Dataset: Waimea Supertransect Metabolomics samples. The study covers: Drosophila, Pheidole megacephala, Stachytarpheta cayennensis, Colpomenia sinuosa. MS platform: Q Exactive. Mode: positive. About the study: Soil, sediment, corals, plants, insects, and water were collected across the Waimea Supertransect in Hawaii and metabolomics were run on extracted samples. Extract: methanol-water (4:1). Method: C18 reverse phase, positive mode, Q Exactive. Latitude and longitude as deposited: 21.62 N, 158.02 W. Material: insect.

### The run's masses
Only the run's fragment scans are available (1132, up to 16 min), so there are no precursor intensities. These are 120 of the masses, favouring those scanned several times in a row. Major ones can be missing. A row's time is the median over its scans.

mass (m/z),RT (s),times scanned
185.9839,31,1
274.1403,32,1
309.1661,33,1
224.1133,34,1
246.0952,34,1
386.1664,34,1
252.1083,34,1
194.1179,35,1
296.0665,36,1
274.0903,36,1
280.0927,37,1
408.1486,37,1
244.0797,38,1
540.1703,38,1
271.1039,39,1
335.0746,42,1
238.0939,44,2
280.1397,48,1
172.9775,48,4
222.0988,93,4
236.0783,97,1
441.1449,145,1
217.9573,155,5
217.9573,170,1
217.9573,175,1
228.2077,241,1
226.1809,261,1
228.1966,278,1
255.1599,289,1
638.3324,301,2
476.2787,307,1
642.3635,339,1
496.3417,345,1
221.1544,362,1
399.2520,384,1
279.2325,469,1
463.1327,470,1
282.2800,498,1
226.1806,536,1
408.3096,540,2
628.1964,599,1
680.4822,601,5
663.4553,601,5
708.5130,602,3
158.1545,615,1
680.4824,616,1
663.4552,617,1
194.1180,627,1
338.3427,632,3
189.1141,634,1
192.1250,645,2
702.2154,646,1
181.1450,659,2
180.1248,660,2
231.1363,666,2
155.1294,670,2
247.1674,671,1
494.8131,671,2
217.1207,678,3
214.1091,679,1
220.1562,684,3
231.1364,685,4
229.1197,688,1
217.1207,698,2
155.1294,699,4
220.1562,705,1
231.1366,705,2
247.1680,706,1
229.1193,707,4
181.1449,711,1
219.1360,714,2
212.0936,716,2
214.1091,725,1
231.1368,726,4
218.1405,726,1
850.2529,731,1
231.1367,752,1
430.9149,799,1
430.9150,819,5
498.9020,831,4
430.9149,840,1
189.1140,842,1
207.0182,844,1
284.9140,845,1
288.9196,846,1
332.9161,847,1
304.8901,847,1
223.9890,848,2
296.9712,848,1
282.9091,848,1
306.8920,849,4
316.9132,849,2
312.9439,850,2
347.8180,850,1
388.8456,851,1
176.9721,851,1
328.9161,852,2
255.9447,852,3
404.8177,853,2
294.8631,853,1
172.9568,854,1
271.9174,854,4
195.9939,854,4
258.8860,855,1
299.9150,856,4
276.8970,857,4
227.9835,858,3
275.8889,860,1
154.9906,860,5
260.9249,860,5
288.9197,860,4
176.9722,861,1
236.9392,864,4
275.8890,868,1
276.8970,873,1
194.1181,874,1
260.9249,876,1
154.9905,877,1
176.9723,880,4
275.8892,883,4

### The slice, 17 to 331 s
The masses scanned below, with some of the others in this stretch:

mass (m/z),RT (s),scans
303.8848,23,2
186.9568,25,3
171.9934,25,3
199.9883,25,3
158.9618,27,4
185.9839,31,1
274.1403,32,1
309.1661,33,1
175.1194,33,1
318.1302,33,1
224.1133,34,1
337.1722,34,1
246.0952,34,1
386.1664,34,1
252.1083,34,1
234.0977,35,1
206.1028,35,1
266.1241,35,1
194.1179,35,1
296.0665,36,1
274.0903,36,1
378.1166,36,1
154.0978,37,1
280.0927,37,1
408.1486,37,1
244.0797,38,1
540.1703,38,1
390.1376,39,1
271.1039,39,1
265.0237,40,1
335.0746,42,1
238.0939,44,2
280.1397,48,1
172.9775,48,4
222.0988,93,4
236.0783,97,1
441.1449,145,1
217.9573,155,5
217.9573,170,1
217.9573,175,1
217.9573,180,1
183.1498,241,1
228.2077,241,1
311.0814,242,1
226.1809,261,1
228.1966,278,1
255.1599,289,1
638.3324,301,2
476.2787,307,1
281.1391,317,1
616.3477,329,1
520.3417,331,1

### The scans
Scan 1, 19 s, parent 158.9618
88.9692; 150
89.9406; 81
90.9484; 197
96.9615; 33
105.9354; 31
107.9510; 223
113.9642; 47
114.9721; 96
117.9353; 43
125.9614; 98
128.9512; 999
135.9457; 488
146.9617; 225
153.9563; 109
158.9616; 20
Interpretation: Reads as salt cluster ion. (p = 0.80)

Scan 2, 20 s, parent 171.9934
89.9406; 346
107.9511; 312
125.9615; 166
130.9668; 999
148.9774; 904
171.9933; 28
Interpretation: Reads as inorganic or metal-containing ion. (p = 0.80)

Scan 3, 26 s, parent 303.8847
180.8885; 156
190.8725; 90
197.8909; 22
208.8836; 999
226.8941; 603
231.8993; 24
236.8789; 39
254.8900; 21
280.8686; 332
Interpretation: Reads as inorganic or metal-containing ion. (p = 0.80)

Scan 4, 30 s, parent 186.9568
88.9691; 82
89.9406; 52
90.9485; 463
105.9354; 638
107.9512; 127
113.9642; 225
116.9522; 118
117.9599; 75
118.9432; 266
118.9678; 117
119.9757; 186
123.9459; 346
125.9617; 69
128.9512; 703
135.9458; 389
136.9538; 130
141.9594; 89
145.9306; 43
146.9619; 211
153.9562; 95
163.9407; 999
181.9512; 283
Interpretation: Reads as inorganic or metal-containing ion. (p = 0.80)

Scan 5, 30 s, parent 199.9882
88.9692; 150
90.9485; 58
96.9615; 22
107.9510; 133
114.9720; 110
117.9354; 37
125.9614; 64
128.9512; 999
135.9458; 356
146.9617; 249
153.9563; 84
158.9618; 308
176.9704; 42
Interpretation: Reads as inorganic or metal-containing ion. (p = 0.80)

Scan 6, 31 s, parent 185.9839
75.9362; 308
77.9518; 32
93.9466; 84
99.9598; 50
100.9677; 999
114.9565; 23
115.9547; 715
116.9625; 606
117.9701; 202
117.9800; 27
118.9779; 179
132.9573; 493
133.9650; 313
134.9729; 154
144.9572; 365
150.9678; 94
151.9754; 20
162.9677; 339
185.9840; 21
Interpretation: Reads as inorganic or metal-containing ion. (p = 0.80)

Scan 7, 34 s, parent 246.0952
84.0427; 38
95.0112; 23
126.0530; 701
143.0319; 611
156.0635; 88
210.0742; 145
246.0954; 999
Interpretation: Likely formula C8H17NO6 ([M+Na]+, ion C8H17NNaO6+). (p = 0.99). Class: Organooxygen compounds.
Annotated peaks:
  246.0954 = C8H17NNaO6+ precursor
  156.0635 = C5H11NNaO3+ (loss of C3H6O3)
  143.0319 = C4H8NaO4+ (loss of C4H9NO2)
  126.0530 = C4H9NNaO2+ (loss of C4H8O4)
  84.0427 = C2H7NNaO+ (loss of C6H10O5)
Ranked candidates for C8H17NO6 [M+Na]+:
  O=CC(NCCO)C(O)C(O)C(O)CO (in silico) 0.20
  2-(2-aminoethoxy)-3,4,5,6-tetrahydroxyhexanal, NCCOC(C=O)C(O)C(O)C(O)CO 0.06
  none of these 0.74

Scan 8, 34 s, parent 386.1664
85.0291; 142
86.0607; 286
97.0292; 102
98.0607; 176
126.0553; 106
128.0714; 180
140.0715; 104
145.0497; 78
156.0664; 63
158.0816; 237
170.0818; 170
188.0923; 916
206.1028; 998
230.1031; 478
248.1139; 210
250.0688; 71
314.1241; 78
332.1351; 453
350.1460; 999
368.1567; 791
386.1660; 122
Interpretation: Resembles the [M+H]+ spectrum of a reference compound (CC(NC(C=O)C(O)C(O)C(O)CO)C(O)O, m/z 254.1234); the precursor differs by +C5H8O4. Formula C14H27NO11, [M+H]+. The scaffold is a hypothesis.
Annotated peaks:
  386.1660 = C14H28NO11+ precursor
  368.1567 = C14H26NO10+ (loss of H2O)
  350.1460 = C14H24NO9+ (loss of 2 H2O)
  332.1351 = C14H22NO8+ (loss of 3 H2O)
  314.1241 = C14H20NO7+
  248.1139 = C10H18NO6+ (loss of C4H10O5)
  206.1028 = C8H16NO5+ (loss of C6H12O6)
  188.0923 = C8H14NO4+ (loss of C6H14O7)
  170.0818 = C8H12NO3+
  158.0816 = C7H12NO3+
  156.0664 = C7H10NO3+
  140.0715 = C7H10NO2+
  128.0714 = C6H10NO2+
  98.0607 = C5H8NO+
  97.0292 = C5H5O2+
  85.0291 = C4H5O2+

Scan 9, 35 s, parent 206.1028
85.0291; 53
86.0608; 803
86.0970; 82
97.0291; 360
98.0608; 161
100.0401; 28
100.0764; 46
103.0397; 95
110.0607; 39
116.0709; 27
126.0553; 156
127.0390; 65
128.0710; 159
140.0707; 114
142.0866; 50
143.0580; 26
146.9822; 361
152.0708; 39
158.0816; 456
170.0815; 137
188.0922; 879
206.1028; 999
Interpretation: Ion formula C8H16NO5+; adduct and structure open. (p = 1.00). Class: Organooxygen compounds.
Annotated peaks:
  206.1028 = C8H16NO5+ precursor
  188.0922 = C8H14NO4+ (loss of H2O)
  170.0815 = C8H12NO3+ (loss of 2 H2O)
  158.0816 = C7H12NO3+ (loss of CH4O2)
  152.0708 = C8H10NO2+ (loss of 3 H2O)
  142.0866 = C7H12NO2+ (loss of CH2O2 + H2O)
  140.0707 = C7H10NO2+
  128.0710 = C6H10NO2+ (loss of C2H6O3)
  127.0390 = C6H7O3+
  126.0553 = C6H8NO2+
  110.0607 = C6H8NO+
  103.0397 = C4H7O3+ (loss of C4H9NO2)
  100.0764 = C5H10NO+ (loss of C3H6O4)
  98.0608 = C5H8NO+ (loss of C3H8O4)
  97.0291 = C5H5O2+
  86.0970 = C5H12N+ (loss of C3H4O5)
  86.0608 = C4H8NO+ (loss of C4H8O4)
  85.0291 = C4H5O2+ (loss of C4H11NO3)

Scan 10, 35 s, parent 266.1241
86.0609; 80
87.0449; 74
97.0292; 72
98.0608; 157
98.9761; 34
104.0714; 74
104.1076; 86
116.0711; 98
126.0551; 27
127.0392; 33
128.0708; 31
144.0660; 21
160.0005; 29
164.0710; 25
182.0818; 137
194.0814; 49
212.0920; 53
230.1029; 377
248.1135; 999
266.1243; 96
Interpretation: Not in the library, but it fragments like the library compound (O=CC(NCC(O)CO)C(O)C(O)C(O)CO) offset by +12.0000 = +C. Likely C10H19NO7, observed as [M+H]+. Treat the relationship as a lead only.
Annotated peaks:
  266.1243 = C10H20NO7+ precursor
  248.1135 = C10H18NO6+ (loss of H2O)
  230.1029 = C10H16NO5+ (loss of 2 H2O)
  212.0920 = C10H14NO4+ (loss of 3 H2O)
  182.0818 = C9H12NO3+
  164.0710 = C9H10NO2+
  144.0660 = C6H10NO3+ (loss of C4H10O4)
  128.0708 = C6H10NO2+ (loss of C4H10O5)
  127.0392 = C6H7O3+
  126.0551 = C6H8NO2+
  116.0711 = C5H10NO2+ (loss of C5H10O5)
  104.0714 = C4H10NO2+ (loss of C6H10O5)
  98.0608 = C5H8NO+ (loss of C5H12O6)
  97.0292 = C5H5O2+
  86.0609 = C4H8NO+ (loss of C6H12O6)

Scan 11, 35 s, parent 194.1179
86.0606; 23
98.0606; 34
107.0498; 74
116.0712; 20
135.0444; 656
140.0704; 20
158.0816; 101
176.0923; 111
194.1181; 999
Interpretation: Ion formula C11H16NO2+; adduct and structure open. (p = 1.00).
Annotated peaks:
  194.1181 = C11H16NO2+ precursor
  135.0444 = C8H7O2+ (loss of C3H9N)
  107.0498 = C7H7O+ (loss of C4H9NO)
  98.0606 = C5H8NO+ (loss of C6H8O)

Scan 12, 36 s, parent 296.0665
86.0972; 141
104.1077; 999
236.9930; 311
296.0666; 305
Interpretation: [M+K]+ of C8H20NO6P: Glycero-3-phosphocholine, C[N+](C)(C)CCOP(=O)([O-])OCC(O)CO. (p = 0.95). Class: Glycerophospholipids.
Annotated peaks:
  296.0666 = C8H20KNO6P+ precursor
  236.9930 = C5H11KO6P+ from *CCOP(=O)([O-])OCC(O)CO
  104.1077 = C5H14NO+ choline
  86.0972 = C5H12N+
Ranked candidates for C8H20NO6P [M+K]+:
  Glycero-3-phosphocholine, C[N+](C)(C)CCOP(=O)([O-])OCC(O)CO 0.95
  none of these 0.05

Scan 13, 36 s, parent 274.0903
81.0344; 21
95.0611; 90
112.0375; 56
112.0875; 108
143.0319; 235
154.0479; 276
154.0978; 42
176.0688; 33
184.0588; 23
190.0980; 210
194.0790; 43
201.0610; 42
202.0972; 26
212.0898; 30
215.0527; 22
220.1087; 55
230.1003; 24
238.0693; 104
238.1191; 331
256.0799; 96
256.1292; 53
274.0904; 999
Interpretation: Ion formula C9H17NNaO7+; adduct and structure open. (p = 0.98).
Annotated peaks:
  274.0904 = C9H17NNaO7+ precursor
  256.0799 = C9H15NNaO6+ (loss of H2O)
  230.1003 = C8H17NNaO5+ (loss of CO2)
  212.0898 = C8H15NNaO4+ (loss of CH2O3)
  194.0790 = C8H13NNaO3+ (loss of CH4O4)
  184.0588 = C6H11NNaO4+ (loss of C3H6O3)
  154.0479 = C5H9NNaO3+ (loss of C4H8O4)
  143.0319 = C4H8NaO4+ (loss of C5H9NO3)
  112.0375 = C3H7NNaO2+ (loss of C6H10O5)
  81.0344 = C5H5O+

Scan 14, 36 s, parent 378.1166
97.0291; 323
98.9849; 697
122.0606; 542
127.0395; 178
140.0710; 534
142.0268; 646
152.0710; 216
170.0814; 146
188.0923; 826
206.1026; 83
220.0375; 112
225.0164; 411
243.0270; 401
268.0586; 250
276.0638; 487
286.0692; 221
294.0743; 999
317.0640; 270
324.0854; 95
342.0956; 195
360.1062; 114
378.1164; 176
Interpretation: Ion formula probably C11H25NO11P+. (p = 0.66).
Annotated peaks:
  378.1164 = C11H25NO11P+ precursor
  360.1062 = C11H23NO10P+ (loss of H2O)
  342.0956 = C11H21NO9P+ (loss of 2 H2O)
  324.0854 = C11H19NO8P+ (loss of 3 H2O)
  317.0640 = C9H18O10P+ (loss of C2H7NO)
  294.0743 = C10H17NO7P+
  286.0692 = C8H17NO8P+ (loss of C3H8O3)
  276.0638 = C10H15NO6P+
  268.0586 = C8H15NO7P+
  243.0270 = C6H12O8P+ (loss of C5H13NO3)
  206.1026 = C8H16NO5+ (loss of C3H9O6P)
  188.0923 = C8H14NO4+
  170.0814 = C8H12NO3+
  152.0710 = C8H10NO2+
  142.0268 = C2H9NO4P+
  140.0710 = C7H10NO2+
  127.0395 = C6H7O3+
  122.0606 = C7H8NO+
  98.9849 = H4O4P+
  97.0291 = C5H5O2+
Ranked candidates for C11H24NO11P [M+H]+:
  O=P(O)(OCCNC1C(O)OC(CO)C(O)C1O)OCC(O)CO (in silico) 0.15
  none of these 0.85

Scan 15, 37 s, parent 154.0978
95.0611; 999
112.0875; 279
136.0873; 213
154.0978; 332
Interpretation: Likely N-Acetylhistamine, CC(=O)NCCc1c[nH]cn1 (C7H11N3O, [M+H]+). (p = 0.88).
Annotated peaks:
  154.0978 = C7H12N3O+ precursor
  136.0873 = C7H10N3+ (loss of H2O)
  112.0875 = C5H10N3+ (loss of C2H2O)
  95.0611 = C5H7N2+ from *CCc1c[nH]cn1
Ranked candidates for C7H11N3O [M+H]+:
  N-Acetylhistamine, CC(=O)NCCc1c[nH]cn1 0.88
  none of these 0.12

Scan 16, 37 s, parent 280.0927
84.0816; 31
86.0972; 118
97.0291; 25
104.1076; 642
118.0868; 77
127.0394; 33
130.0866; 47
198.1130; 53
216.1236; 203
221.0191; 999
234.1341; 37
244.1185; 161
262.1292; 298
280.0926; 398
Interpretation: Elutes with scan 12, and together they fit one molecule, C8H20NO6P, as [M+K]+ there and [M+Na]+ here. [M+Na]+ of C8H20NO6P: Glycero-3-phosphocholine, C[N+](C)(C)CCOP(=O)([O-])OCC(O)CO. (p = 0.94). Class: Glycerophospholipids.
Annotated peaks:
  280.0926 = C8H20NNaO6P+ precursor
  221.0191 = C5H11NaO6P+ from *CCOP(=O)([O-])OCC(O)CO
  130.0866 = C6H12NO2+
  118.0868 = C5H12NO2+ (loss of C3H8NaO4P)
  104.1076 = C5H14NO+ choline
  86.0972 = C5H12N+ (loss of C3H8NaO6P)
Ranked candidates for C8H20NO6P [M+Na]+:
  Glycero-3-phosphocholine, C[N+](C)(C)CCOP(=O)([O-])OCC(O)CO 0.94
  none of these 0.06

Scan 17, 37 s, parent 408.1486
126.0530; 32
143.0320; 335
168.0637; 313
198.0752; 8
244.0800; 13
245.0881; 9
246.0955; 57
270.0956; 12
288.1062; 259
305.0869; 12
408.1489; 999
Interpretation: Elutes with scan 8, and together they fit one molecule, C14H27NO11, as [M+H]+ there and [M+Na]+ here. That would make the ion C14H27NNaO11+.
Annotated peaks:
  408.1489 = C14H27NNaO11+ precursor
  288.1062 = C10H19NNaO7+ (loss of C4H8O4)
  246.0955 = C8H17NNaO6+ (loss of C6H10O5)
  168.0637 = C6H11NNaO3+
  143.0320 = C4H8NaO4+
  126.0530 = C4H9NNaO2+

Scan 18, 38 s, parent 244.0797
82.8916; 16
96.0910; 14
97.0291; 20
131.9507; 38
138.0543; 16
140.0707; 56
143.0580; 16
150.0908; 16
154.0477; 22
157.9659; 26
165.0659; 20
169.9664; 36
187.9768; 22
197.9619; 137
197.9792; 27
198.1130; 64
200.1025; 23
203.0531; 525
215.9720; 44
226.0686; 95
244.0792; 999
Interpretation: Likely formula C8H15NO6 ([M+Na]+, ion C8H15NNaO6+). This scan alone may not settle the call. (p = 0.74).
Annotated peaks:
  244.0792 = C8H15NNaO6+ precursor
  203.0531 = C6H12NaO6+ (loss of C2H3N)
  154.0477 = C5H9NNaO3+ (loss of C3H6O3)
  140.0707 = C7H10NO2+
Ranked candidates for C8H15NO6 [M+Na]+:
  N-Acetyl-D-Mannosamine, CC(=O)NC(C=O)C(O)C(O)C(O)CO 0.17
  N-acetylglucosamine, CC(=O)NC1C(O)OC(CO)C(O)C1O 0.09
  none of these 0.74

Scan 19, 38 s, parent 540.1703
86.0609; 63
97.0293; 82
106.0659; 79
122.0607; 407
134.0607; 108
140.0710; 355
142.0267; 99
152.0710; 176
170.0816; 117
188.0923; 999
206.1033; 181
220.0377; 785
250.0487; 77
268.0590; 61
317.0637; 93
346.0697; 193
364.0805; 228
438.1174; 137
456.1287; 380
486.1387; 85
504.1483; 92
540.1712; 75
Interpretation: Formula candidates: C28H30NO8S+ 0.76; C19H30N3O15+ 0.10. If right, neutral C28H29NO8S, [M+H]+. Under C28H30NO8S+: assigned product ions: 504.1483 C28H26NO6S+, 486.1387 C28H24NO5S+, 456.1287 C27H22NO4S+, 438.1174 C27H20NO3S+, 317.0637 C20H13O2S+, 206.1033 C8H16NO5+, 188.0923 C8H14NO4+, 170.0816 C8H12NO3+, 152.0710 C8H10NO2+, 140.0710 C7H10NO2+, 134.0607 C8H8NO+, 122.0607 C7H8NO+, 106.0659 C7H8N+, 97.0293 C5H5O2+, 86.0609 C4H8NO+. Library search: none.

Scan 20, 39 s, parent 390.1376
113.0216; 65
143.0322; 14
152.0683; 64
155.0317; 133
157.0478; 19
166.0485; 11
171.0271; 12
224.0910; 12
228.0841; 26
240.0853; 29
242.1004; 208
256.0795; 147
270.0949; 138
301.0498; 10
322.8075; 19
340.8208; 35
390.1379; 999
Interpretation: Likely formula C14H25NO10 ([M+Na]+, ion C14H25NNaO10+). Another ion of the same compound would help confirm this. (p = 0.82).
Annotated peaks:
  390.1379 = C14H25NNaO10+ precursor
  256.0795 = C9H15NNaO6+ (loss of C5H10O4)
  242.1004 = C9H17NNaO5+ (loss of C5H8O5)
  240.0853 = C9H15NNaO5+ (loss of C5H10O5)
  224.0910 = C9H15NNaO4+ (loss of C5H10O6)
  171.0271 = C5H8NaO5+
  166.0485 = C6H9NNaO3+
  157.0478 = C5H10NaO4+
  155.0317 = C5H8NaO4+
  152.0683 = C6H11NNaO2+
  143.0322 = C4H8NaO4+
  113.0216 = C3H6NaO3+

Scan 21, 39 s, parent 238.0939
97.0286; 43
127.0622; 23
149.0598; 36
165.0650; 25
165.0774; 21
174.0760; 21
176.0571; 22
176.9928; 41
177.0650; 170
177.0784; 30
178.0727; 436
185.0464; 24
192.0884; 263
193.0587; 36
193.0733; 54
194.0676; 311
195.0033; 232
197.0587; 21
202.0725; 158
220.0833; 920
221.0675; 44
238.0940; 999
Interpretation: [M+H]+ of C9H11N5O3. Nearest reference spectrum Biopterin, CC(O)C(O)c1cnc2[nH]c(N)nc(=O)c2n1; the fit is partial, so an isomer is as likely. Belongs to Organoheterocyclic compounds / Pteridines and derivatives.
Annotated peaks:
  238.0940 = C9H12N5O3+ precursor
  221.0675 = C9H9N4O3+ (loss of NH3)
  220.0833 = C9H10N5O2+ (loss of H2O)
  194.0676 = C7H8N5O2+ (loss of C2H4O)
  192.0884 = C8H10N5O+ (loss of CH2O2)
  178.0727 = C7H8N5O+ (loss of C2H4O2)
  177.0650 = C7H7N5O+•

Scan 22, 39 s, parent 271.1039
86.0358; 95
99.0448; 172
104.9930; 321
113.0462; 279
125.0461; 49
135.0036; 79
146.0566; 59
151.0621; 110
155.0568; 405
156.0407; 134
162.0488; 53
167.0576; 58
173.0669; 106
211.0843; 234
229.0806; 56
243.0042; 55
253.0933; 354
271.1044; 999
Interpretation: Precursor loses H2O to 253.0933, C2H4O2 to 211.0843, C6H10O4 to 125.0461. No formula scored well. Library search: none.

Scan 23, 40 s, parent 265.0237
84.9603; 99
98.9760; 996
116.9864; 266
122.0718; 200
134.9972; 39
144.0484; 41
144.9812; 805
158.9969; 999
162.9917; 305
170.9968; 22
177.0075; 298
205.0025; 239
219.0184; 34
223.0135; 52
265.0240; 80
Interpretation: Likely calcium adduct ion: CaC7H13O8+. (p = 0.92)

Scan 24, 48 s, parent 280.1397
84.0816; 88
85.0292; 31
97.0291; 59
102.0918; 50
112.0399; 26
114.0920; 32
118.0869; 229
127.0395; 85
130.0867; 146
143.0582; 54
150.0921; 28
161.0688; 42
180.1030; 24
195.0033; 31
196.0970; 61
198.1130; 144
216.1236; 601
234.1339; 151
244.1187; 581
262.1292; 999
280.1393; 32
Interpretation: Level 3: related to the [M+H]+ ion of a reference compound, CC(C)CC(NC(C=O)C(O)C(O)C(O)CO)C(=O)O, with -CH2 (-14.0157 Da). That gives C11H21NO7 ([M+H]+). Reads as one CH2 fewer (demethylated form or lower homolog). The scaffold is a hypothesis.
Annotated peaks:
  280.1393 = C11H22NO7+ precursor
  262.1292 = C11H20NO6+ (loss of H2O)
  244.1187 = C11H18NO5+ (loss of 2 H2O)
  234.1339 = C10H20NO5+ (loss of CH2O2)
  216.1236 = C10H18NO4+ (loss of CH2O2 + H2O)
  198.1130 = C10H16NO3+
  196.0970 = C10H14NO3+
  180.1030 = C10H14NO2+
  150.0921 = C9H12NO+
  127.0395 = C6H7O3+
  118.0869 = C5H12NO2+ (loss of C6H10O5)
  114.0920 = C6H12NO+ (loss of C5H10O6)
  97.0291 = C5H5O2+
  85.0292 = C4H5O2+ (loss of C7H17NO5)

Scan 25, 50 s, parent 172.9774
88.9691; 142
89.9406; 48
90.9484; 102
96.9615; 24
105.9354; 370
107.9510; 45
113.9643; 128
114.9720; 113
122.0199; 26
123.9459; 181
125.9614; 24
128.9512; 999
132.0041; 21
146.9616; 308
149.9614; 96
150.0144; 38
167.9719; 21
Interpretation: Reads as inorganic or metal-containing ion. (p = 0.80)

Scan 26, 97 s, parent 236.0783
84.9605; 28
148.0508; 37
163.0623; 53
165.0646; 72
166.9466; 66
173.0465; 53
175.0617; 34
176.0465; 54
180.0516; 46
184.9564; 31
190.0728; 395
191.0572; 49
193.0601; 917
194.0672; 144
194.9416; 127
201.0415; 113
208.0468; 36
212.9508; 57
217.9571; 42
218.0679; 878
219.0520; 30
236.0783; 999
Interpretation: Likely formula C9H9N5O3 ([M+H]+, ion C9H10N5O3+). (p = 0.95). Class: Pteridines and derivatives.
Annotated peaks:
  236.0783 = C9H10N5O3+ precursor
  218.0679 = C9H8N5O2+ (loss of H2O)
  201.0415 = C9H5N4O2+ (loss of H2O + NH3)
  193.0601 = C7H7N5O2+•
  191.0572 = C8H7N4O2+ (loss of CH3NO)
  190.0728 = C8H8N5O+ (loss of CH2O2)
  176.0465 = C8H6N3O2+ (loss of CH4N2O)
  173.0465 = C8H5N4O+ (loss of CH5NO2)
  163.0623 = C7H7N4O+ (loss of C2H3NO2)
  148.0508 = C7H6N3O+ (loss of C2H4N2O2)
Ranked candidates for C9H9N5O3 [M+H]+:
  2-amino-6-(1-hydroxy-2-oxopropyl)-3H-pteridin-4-one, CC(=O)C(O)c1cnc2nc(N)[nH]c(=O)c2n1 0.25
  CC(O)=Cc1nc2c(=O)[nH]c(N)nc2[nH]c1=O 0.07
  none of these 0.68

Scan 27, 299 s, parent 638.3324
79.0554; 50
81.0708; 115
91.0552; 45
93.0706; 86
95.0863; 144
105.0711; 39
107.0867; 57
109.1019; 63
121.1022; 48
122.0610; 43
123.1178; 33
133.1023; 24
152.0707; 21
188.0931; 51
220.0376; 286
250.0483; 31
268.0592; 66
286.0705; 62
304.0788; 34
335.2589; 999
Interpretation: Ion formula C29H53NO12P+; adduct and structure open. (p = 0.98). Class: Glycerophospholipids.
Annotated peaks:
  335.2589 = C21H35O3+
  286.0705 = C8H17NO8P+
  268.0592 = C8H15NO7P+
  220.0376 = C7H11NO5P+
  188.0931 = C8H14NO4+
  122.0610 = C7H8NO+
  121.1022 = C9H13+
  109.1019 = C8H13+
  107.0867 = C8H11+
  95.0863 = C7H11+
  93.0706 = C7H9+
  91.0552 = C7H7+
  81.0708 = C6H9+
  79.0554 = C6H7+

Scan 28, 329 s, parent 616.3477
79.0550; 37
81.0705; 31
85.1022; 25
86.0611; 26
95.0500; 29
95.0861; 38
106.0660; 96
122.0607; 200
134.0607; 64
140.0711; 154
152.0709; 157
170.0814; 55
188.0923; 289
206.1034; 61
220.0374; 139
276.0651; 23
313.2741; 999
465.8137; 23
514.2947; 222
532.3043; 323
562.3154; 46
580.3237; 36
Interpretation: Likely formula C27H54NO12P ([M+H]+, ion C27H55NO12P+). (p = 0.94). Class: Glycerophospholipids.
Annotated peaks:
  562.3154 = C27H49NO9P+ (loss of 3 H2O)
  514.2947 = C26H45NO7P+
  313.2741 = C19H37O3+
  220.0374 = C7H11NO5P+
  206.1034 = C8H16NO5+
  188.0923 = C8H14NO4+
  170.0814 = C8H12NO3+
  152.0709 = C8H10NO2+
  140.0711 = C7H10NO2+
  134.0607 = C8H8NO+
  122.0607 = C7H8NO+
  106.0660 = C7H8N+
Ranked candidates for C27H54NO12P [M+H]+:
  CCCCCCCCCCCCCCCC(=O)OCC(O)COP(=O)(O)OCCNCC1(O)OCC(O)C(O)C1O 0.24
  CCCCCCCCCCCCCCCC(=O)OC(CO)COP(=O)(O)OCCNCC1(O)OCC(O)C(O)C1O 0.09
  none of these 0.67

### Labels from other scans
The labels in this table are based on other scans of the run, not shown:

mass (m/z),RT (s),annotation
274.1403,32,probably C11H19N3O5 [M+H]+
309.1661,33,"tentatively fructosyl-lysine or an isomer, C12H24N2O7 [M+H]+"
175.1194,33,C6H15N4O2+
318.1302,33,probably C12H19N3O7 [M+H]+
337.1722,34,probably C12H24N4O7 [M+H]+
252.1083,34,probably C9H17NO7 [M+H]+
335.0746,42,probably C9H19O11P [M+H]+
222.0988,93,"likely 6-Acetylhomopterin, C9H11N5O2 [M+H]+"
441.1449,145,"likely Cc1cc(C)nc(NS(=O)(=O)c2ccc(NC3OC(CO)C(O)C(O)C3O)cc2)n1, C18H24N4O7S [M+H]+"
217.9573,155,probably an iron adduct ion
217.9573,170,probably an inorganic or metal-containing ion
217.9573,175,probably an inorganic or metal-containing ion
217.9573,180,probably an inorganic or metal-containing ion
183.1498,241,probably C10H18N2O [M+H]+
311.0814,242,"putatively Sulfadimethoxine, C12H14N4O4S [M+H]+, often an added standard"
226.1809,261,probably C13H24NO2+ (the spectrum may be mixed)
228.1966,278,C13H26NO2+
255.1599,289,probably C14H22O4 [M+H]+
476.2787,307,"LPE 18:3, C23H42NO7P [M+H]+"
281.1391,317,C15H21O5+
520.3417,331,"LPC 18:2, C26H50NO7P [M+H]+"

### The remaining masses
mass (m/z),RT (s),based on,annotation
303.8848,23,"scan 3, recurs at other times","probably an inorganic or metal-containing ion (perhaps background, or a peak's tail)"
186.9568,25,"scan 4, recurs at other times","probably an inorganic or metal-containing ion (perhaps background, or a peak's tail)"
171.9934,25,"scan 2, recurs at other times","probably an inorganic or metal-containing ion (perhaps background, or a peak's tail)"
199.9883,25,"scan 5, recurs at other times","probably an inorganic or metal-containing ion (perhaps background, or a peak's tail)"
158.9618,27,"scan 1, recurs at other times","probably a salt cluster ion (perhaps background, or a peak's tail)"
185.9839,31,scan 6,probably an inorganic or metal-containing ion
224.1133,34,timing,probably [M+H]+ of the molecule that gives 246.0952 (C8H17NO6)
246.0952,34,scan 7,probably C8H17NO6 [M+Na]+
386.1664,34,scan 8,probably C14H27NO11 [M+H]+
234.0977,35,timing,probably [M+H-H2O]+ of the molecule that gives 252.1083 (C9H17NO7)
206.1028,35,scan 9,C8H16NO5+
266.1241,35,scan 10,probably C10H19NO7 [M+H]+
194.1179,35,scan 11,C11H16NO2+
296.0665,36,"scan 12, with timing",probably [M+K]+ of the molecule that gives 280.0927 (Glycero-3-phosphocholine)
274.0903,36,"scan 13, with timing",probably [M+Na]+ of the molecule that gives 252.1083 (C9H17NO7)
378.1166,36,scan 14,tentatively C11H25NO11P+
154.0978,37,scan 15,"likely N-Acetylhistamine, C7H11N3O [M+H]+"
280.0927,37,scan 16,"Glycero-3-phosphocholine, C8H20NO6P [M+Na]+"
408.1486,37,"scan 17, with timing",probably [M+Na]+ of the molecule that gives 386.1664 (C14H27NO11)
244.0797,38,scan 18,probably C8H15NO6 [M+Na]+
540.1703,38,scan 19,no label
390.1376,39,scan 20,probably C14H25NO10 [M+Na]+
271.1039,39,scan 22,no label
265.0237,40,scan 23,probably a calcium adduct ion
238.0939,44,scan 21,"tentatively Biopterin or an isomer, C9H11N5O3 [M+H]+"
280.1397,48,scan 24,probably C11H21NO7 [M+H]+
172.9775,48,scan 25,probably an inorganic or metal-containing ion
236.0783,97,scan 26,probably C9H9N5O3 [M+H]+
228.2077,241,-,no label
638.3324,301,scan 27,C29H53NO12P+
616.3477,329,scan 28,probably C27H54NO12P [M+H]+

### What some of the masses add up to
- At 34 s, 2 masses probably come from one molecule, C8H17NO6: 246.0952 [M+Na]+ and 224.1133 [M+H]+.
- At 34 s, 2 masses probably come from one molecule, C14H27NO11: 386.1664 [M+H]+ and 408.1486 [M+Na]+.
- At 34 s, 3 masses probably come from one molecule, C9H17NO7: 252.1083 [M+H]+, 274.0903 [M+Na]+ and 234.0977 [M+H-H2O]+.
- At 37 s, 2 masses probably come from one molecule, Glycero-3-phosphocholine (C8H20NO6P): 280.0927 [M+Na]+ and 296.0665 [M+K]+.